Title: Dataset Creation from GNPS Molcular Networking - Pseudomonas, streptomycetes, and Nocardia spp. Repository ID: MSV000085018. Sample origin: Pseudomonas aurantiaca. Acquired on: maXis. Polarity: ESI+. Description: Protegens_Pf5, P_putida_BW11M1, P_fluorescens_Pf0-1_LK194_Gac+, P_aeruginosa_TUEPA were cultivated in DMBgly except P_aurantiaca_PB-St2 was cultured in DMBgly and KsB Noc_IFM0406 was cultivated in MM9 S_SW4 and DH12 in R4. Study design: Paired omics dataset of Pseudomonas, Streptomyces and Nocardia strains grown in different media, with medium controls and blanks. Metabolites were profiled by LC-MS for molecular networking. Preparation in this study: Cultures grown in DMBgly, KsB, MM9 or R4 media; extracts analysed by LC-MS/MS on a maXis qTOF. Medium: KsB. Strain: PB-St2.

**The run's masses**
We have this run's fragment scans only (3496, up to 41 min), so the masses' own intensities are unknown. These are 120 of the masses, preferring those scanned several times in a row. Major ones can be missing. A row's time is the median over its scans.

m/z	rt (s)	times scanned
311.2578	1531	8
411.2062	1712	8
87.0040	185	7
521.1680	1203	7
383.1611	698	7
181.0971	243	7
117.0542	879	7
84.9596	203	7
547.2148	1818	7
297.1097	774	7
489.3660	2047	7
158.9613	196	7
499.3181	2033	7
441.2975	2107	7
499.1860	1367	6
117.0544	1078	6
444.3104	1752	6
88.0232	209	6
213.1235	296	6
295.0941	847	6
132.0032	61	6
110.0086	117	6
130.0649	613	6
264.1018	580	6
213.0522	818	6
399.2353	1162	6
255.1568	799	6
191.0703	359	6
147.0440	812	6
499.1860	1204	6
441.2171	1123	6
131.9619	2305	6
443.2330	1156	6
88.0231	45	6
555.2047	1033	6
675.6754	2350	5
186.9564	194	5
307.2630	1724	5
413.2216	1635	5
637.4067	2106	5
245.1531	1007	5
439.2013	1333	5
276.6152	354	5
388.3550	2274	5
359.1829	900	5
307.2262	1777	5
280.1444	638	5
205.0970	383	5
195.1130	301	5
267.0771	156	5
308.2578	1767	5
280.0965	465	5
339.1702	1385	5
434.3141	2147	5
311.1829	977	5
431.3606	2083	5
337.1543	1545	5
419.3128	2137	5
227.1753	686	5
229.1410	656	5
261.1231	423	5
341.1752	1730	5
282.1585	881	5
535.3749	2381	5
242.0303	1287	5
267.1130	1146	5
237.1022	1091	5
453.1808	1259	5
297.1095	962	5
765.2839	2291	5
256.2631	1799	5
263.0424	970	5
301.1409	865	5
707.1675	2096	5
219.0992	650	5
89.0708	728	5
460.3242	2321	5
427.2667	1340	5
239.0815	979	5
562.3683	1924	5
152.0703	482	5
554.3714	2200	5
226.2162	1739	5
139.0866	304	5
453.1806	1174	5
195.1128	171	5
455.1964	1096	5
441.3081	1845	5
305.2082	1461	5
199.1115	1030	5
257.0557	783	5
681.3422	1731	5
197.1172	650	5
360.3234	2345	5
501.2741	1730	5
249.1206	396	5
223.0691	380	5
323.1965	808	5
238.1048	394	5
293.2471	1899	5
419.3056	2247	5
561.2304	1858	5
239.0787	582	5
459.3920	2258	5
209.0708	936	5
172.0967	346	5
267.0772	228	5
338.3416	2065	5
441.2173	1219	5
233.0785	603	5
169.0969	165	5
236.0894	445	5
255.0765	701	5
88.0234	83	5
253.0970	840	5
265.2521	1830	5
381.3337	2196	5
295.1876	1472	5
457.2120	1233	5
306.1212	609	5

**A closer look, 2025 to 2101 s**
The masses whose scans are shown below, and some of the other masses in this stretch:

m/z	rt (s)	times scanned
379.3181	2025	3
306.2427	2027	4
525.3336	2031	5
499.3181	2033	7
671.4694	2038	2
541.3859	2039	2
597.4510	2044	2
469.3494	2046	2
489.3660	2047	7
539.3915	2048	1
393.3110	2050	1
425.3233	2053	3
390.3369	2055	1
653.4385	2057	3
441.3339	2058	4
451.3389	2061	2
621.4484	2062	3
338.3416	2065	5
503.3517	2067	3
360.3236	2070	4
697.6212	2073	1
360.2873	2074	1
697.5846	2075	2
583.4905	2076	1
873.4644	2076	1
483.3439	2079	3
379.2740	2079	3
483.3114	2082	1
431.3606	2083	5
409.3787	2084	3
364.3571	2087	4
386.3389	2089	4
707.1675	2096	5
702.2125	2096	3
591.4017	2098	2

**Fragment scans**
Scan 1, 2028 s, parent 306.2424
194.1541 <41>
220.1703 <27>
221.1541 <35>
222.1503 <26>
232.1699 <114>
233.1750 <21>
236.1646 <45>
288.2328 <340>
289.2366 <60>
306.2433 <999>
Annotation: The ion is C19H32NO2+. Confidence 1.00.
Peaks:
194.1541 = C12H20NO+
220.1703 = C14H22NO+ loss of C5H10O
221.1541 = C14H21O2+ loss of C5H11N
222.1503 = C13H20NO2+ loss of C6H12
232.1699 = C15H22NO+ loss of C4H10O
236.1646 = C14H22NO2+ loss of C5H10
288.2328 = C19H30NO+ loss of H2O
306.2433 = C19H32NO2+ (precursor)

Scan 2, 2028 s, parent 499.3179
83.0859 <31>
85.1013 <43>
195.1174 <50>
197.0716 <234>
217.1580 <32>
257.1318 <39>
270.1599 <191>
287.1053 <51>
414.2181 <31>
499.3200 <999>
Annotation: Small ions: 85.1013 C6H13+, 83.0859 C6H11+. No formula scored well. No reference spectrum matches.

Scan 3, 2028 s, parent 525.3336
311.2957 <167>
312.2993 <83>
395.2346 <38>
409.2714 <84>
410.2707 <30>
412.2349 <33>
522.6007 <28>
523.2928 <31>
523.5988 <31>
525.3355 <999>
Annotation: No formula scored well. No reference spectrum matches.

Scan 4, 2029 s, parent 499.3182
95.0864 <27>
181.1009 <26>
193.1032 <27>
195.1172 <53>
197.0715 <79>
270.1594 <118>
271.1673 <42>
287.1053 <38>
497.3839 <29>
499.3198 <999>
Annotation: Small ions: 95.0864 C7H11+. No formula scored well. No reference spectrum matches.

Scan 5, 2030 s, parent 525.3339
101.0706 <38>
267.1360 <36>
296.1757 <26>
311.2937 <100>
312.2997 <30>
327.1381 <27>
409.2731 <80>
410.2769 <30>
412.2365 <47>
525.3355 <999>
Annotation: Small ions: 101.0706 C4H9N2O+. No formula scored well. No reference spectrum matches.

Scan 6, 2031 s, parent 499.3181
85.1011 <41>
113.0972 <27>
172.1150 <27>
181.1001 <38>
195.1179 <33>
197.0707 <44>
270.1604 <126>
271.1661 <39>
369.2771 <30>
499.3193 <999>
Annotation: Small ions: 85.1011 C6H13+. No formula scored well. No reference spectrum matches.

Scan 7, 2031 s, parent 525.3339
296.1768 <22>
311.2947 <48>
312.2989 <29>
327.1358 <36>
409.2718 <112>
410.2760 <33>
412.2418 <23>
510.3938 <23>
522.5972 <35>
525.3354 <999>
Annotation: No formula scored well. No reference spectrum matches.

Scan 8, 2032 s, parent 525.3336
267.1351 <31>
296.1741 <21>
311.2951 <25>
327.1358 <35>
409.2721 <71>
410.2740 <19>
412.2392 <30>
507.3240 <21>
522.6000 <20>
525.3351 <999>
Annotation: Mass differences fit H2O to 507.3240. Formula candidates: C31H45N2O5+, score 0.08. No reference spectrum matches.

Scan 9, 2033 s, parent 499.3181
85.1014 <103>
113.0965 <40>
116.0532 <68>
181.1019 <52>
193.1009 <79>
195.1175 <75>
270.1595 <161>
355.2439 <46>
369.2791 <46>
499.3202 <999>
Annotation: Small ions: 113.0965 C7H13O+, 85.1014 C6H13+. No formula scored well. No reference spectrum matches.

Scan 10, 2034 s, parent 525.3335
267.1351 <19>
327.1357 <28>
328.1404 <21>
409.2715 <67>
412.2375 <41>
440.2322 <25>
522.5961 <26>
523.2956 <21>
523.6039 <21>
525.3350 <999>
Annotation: Formula candidates: C31H45N2O5+, score 0.10. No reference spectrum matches.

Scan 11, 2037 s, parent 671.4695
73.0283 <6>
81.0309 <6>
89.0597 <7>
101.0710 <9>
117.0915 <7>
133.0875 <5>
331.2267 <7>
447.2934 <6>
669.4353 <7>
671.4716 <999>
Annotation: Best ion formula, uncertain: C35H68NaO10+. This spectrum alone may not be enough to confirm it. Confidence 0.60.
Peaks:
73.0283 = C3H5O2+
81.0309 = C3H6NaO+
117.0915 = C6H13O2+
331.2267 = C21H31O3+
447.2934 = C21H44NaO8+
671.4716 = C35H68NaO10+ (precursor)

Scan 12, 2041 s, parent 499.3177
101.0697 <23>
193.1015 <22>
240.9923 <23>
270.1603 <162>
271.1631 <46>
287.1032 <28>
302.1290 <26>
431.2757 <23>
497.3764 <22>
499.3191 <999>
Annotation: Best ion formula, uncertain: C30H39N6O+. Confidence 0.51.
Peaks:
193.1015 = C15H13+
270.1603 = C16H20N3O+
302.1290 = C19H16N3O+
499.3191 = C30H39N6O+ (precursor)

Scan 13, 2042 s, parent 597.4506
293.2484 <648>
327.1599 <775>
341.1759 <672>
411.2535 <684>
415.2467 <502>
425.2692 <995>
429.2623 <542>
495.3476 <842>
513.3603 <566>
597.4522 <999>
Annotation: C38H61O5+; most likely C38H60O5 as [M+H]+. No structure assigned. Confidence 0.75.
Peaks:
293.2484 = C19H33O2+
327.1599 = C20H23O4+
341.1759 = C21H25O4+
411.2535 = C26H35O4+
425.2692 = C27H37O4+
495.3476 = C32H47O4+
513.3603 = C32H49O5+ loss of C6H12
597.4522 = C38H61O5+ (precursor)

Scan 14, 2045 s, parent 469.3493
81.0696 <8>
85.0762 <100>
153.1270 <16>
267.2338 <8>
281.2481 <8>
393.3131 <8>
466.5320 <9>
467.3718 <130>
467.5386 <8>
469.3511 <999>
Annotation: Small ions: 85.0762 C4H9N2+, 81.0696 C6H9+. No formula scored well. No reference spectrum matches.

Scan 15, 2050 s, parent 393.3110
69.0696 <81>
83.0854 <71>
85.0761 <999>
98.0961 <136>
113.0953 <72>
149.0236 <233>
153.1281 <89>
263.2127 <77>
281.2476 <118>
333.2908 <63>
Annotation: Best ion formula, uncertain: C23H41N2O3+. Confidence 0.67.
Peaks:
69.0696 = C5H9+
83.0854 = C6H11+
85.0761 = C4H9N2+
98.0961 = C6H12N+
149.0236 = C8H5O3+
153.1281 = C10H17O+
263.2127 = C16H27N2O+
281.2476 = C18H33O2+
333.2908 = C21H37N2O+ loss of C2H4O2

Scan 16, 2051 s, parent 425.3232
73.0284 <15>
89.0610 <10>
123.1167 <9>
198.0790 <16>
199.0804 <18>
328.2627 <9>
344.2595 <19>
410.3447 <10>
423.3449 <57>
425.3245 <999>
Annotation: Small ions: 123.1167 C9H15+, 73.0284 C3H5O2+. No formula scored well. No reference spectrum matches.

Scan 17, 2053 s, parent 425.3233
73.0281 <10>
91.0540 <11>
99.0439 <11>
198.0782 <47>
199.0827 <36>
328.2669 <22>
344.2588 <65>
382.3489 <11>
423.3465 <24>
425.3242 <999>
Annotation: Small ions: 91.0540 C7H7+, 73.0281 C3H5O2+. Commonly read as 91.0540 (benzyl or tropylium), though other structures fit. No formula scored well. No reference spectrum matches.

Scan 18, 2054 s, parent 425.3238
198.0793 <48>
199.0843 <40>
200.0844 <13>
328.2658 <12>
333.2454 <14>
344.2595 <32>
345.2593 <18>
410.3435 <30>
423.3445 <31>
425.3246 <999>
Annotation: No formula scored well. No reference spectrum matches.

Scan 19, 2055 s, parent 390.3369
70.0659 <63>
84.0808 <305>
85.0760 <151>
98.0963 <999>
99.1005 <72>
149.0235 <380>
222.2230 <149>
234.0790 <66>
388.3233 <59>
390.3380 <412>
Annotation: Best ion formula, uncertain: C25H44NO2+. Confidence 0.89.
Peaks:
70.0659 = C4H8N+
84.0808 = C5H10N+
98.0963 = C6H12N+
222.2230 = C15H28N+
390.3380 = C25H44NO2+ (precursor)

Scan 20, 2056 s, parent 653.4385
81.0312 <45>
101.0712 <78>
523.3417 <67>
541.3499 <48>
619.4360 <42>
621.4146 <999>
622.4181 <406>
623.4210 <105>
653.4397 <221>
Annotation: C38H62NaO7+; most likely C38H62O7 as [M+Na]+. No structure assigned. Confidence 0.80.
Peaks:
81.0312 = C3H6NaO+
523.3417 = C31H48NaO5+
541.3499 = C31H50NaO6+
621.4146 = C37H58NaO6+ loss of CH4O
653.4397 = C38H62NaO7+ (precursor)

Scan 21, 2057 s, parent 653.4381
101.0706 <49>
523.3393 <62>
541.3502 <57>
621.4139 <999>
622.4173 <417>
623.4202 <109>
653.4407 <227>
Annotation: C38H62NaO7+; most likely C38H62O7 as [M+Na]+. No structure assigned. Confidence 0.80.
Peaks:
523.3393 = C31H48NaO5+
541.3502 = C31H50NaO6+
621.4139 = C37H58NaO6+ loss of CH4O
653.4407 = C38H62NaO7+ (precursor)

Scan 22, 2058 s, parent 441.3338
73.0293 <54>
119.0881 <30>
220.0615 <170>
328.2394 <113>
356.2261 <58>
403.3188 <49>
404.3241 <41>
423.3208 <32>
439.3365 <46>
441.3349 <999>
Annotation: Best ion formula, uncertain: C27H46NaO3+.

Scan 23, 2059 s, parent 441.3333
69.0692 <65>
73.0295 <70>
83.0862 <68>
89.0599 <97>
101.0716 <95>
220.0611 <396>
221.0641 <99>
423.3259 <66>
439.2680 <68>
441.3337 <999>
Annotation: Small ions: 101.0716 C4H9N2O+, 89.0599 C4H9O2+, 83.0862 C6H11+. Commonly read as 89.0599 (polyethylene glycol unit), though other structures fit. No formula scored well. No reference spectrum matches.

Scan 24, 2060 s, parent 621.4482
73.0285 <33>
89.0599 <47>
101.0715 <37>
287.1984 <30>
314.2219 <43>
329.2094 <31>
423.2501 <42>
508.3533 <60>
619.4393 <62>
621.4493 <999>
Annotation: Small ions: 101.0715 C4H9N2O+, 89.0599 C4H9O2+, 73.0285 C3H5O2+. Commonly read as 89.0599 (polyethylene glycol unit), though other structures fit. No formula scored well. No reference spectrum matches.

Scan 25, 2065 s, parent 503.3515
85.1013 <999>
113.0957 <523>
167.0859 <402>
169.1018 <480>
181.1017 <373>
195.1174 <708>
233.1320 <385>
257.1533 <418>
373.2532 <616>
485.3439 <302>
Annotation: Precursor ion composition C34H47O3+; no structure assigned.
Peaks:
85.1013 = C6H13+
113.0957 = C7H13O+
167.0859 = C13H11+
169.1018 = C13H13+
181.1017 = C14H13+
195.1174 = C15H15+
257.1533 = C17H21O2+
373.2532 = C27H33O+
485.3439 = C34H45O2+ loss of H2O

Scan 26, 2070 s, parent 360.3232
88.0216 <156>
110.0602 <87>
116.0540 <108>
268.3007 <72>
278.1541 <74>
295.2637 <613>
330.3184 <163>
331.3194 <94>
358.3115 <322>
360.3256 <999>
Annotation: The ion is C22H43NNaO+. Another ion of the same compound would help confirm this.

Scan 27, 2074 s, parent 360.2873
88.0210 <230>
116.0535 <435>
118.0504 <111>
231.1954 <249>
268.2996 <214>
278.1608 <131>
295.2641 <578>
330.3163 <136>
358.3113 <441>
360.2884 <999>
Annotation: Small ions: 118.0504 C4H8NO3+. No formula scored well. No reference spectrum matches.

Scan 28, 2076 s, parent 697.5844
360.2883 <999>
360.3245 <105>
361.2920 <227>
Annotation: Best ion formula, uncertain: C42H78N2NaO4+. Confidence 0.78.
Peaks:
360.2883 = C21H39NNaO2+
360.3245 = C22H43NNaO+

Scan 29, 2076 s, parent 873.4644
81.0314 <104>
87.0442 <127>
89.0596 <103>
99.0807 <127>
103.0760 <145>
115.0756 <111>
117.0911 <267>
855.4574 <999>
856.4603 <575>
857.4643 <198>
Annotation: Mass differences fit H2O to 855.4574. Small ions: 117.0911 C6H13O2+, 115.0756 C6H11O2+, 103.0760 C5H11O2+, 99.0807 C6H11O+, 89.0596 C4H9O2+, 87.0442 C4H7O2+. No formula scored well. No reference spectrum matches.

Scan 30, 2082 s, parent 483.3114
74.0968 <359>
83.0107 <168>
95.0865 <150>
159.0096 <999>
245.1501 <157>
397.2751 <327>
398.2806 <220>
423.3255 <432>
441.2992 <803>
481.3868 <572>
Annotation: Small ions: 74.0968 C4H12N+. No formula scored well. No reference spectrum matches.

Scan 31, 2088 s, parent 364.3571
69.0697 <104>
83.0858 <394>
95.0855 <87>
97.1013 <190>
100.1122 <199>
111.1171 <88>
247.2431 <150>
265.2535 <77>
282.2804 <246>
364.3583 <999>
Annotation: Best ion formula, uncertain: C24H46NO+. Confidence 0.56.
Peaks:
69.0697 = C5H9+
83.0858 = C6H11+
95.0855 = C7H11+
97.1013 = C7H13+
100.1122 = C6H14N+
111.1171 = C8H15+
247.2431 = C18H31+
265.2535 = C18H33O+ loss of C6H13N
282.2804 = C18H36NO+ loss of C6H10
364.3583 = C24H46NO+ (precursor)

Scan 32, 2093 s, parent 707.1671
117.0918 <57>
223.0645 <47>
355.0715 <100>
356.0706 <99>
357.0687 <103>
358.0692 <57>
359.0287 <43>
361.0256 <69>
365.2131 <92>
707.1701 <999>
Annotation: Small ions: 117.0918 C6H13O2+. No formula scored well. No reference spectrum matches.

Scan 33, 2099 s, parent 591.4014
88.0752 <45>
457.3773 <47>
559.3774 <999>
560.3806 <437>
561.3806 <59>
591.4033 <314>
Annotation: Best ion formula, uncertain: C36H56NaO5+. Confidence 0.57.
Peaks:
559.3774 = C35H52NaO4+ loss of CH4O
591.4033 = C36H56NaO5+ (precursor)

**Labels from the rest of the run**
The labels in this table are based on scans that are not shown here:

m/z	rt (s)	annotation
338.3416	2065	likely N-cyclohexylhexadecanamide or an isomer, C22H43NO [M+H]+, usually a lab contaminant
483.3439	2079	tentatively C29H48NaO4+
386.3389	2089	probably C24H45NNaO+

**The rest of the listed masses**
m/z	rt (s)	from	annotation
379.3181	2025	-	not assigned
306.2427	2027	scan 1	C19H32NO2+
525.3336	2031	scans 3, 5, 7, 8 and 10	not assigned
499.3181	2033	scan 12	tentatively C30H39N6O+
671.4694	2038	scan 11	tentatively C35H68NaO10+
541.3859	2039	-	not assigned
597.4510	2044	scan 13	probably C38H60O5 [M+H]+
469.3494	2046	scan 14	not assigned
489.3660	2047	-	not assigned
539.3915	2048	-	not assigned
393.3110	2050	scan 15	tentatively C23H41N2O3+
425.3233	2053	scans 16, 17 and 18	not assigned
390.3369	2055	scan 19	tentatively C25H44NO2+
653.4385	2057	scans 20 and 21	probably C38H62O7 [M+Na]+
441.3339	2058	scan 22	tentatively C27H46NaO3+
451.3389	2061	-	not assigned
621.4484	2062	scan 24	not assigned
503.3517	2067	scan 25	C34H47O3+
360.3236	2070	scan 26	probably C22H43NNaO+
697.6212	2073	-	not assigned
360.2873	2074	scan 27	not assigned
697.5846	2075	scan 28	tentatively C42H78N2NaO4+
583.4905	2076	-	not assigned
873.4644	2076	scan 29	not assigned
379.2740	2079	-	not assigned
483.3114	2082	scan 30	not assigned
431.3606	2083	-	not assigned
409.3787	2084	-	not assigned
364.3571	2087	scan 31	tentatively C24H46NO+
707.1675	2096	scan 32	not assigned
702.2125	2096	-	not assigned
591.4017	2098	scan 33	tentatively C36H56NaO5+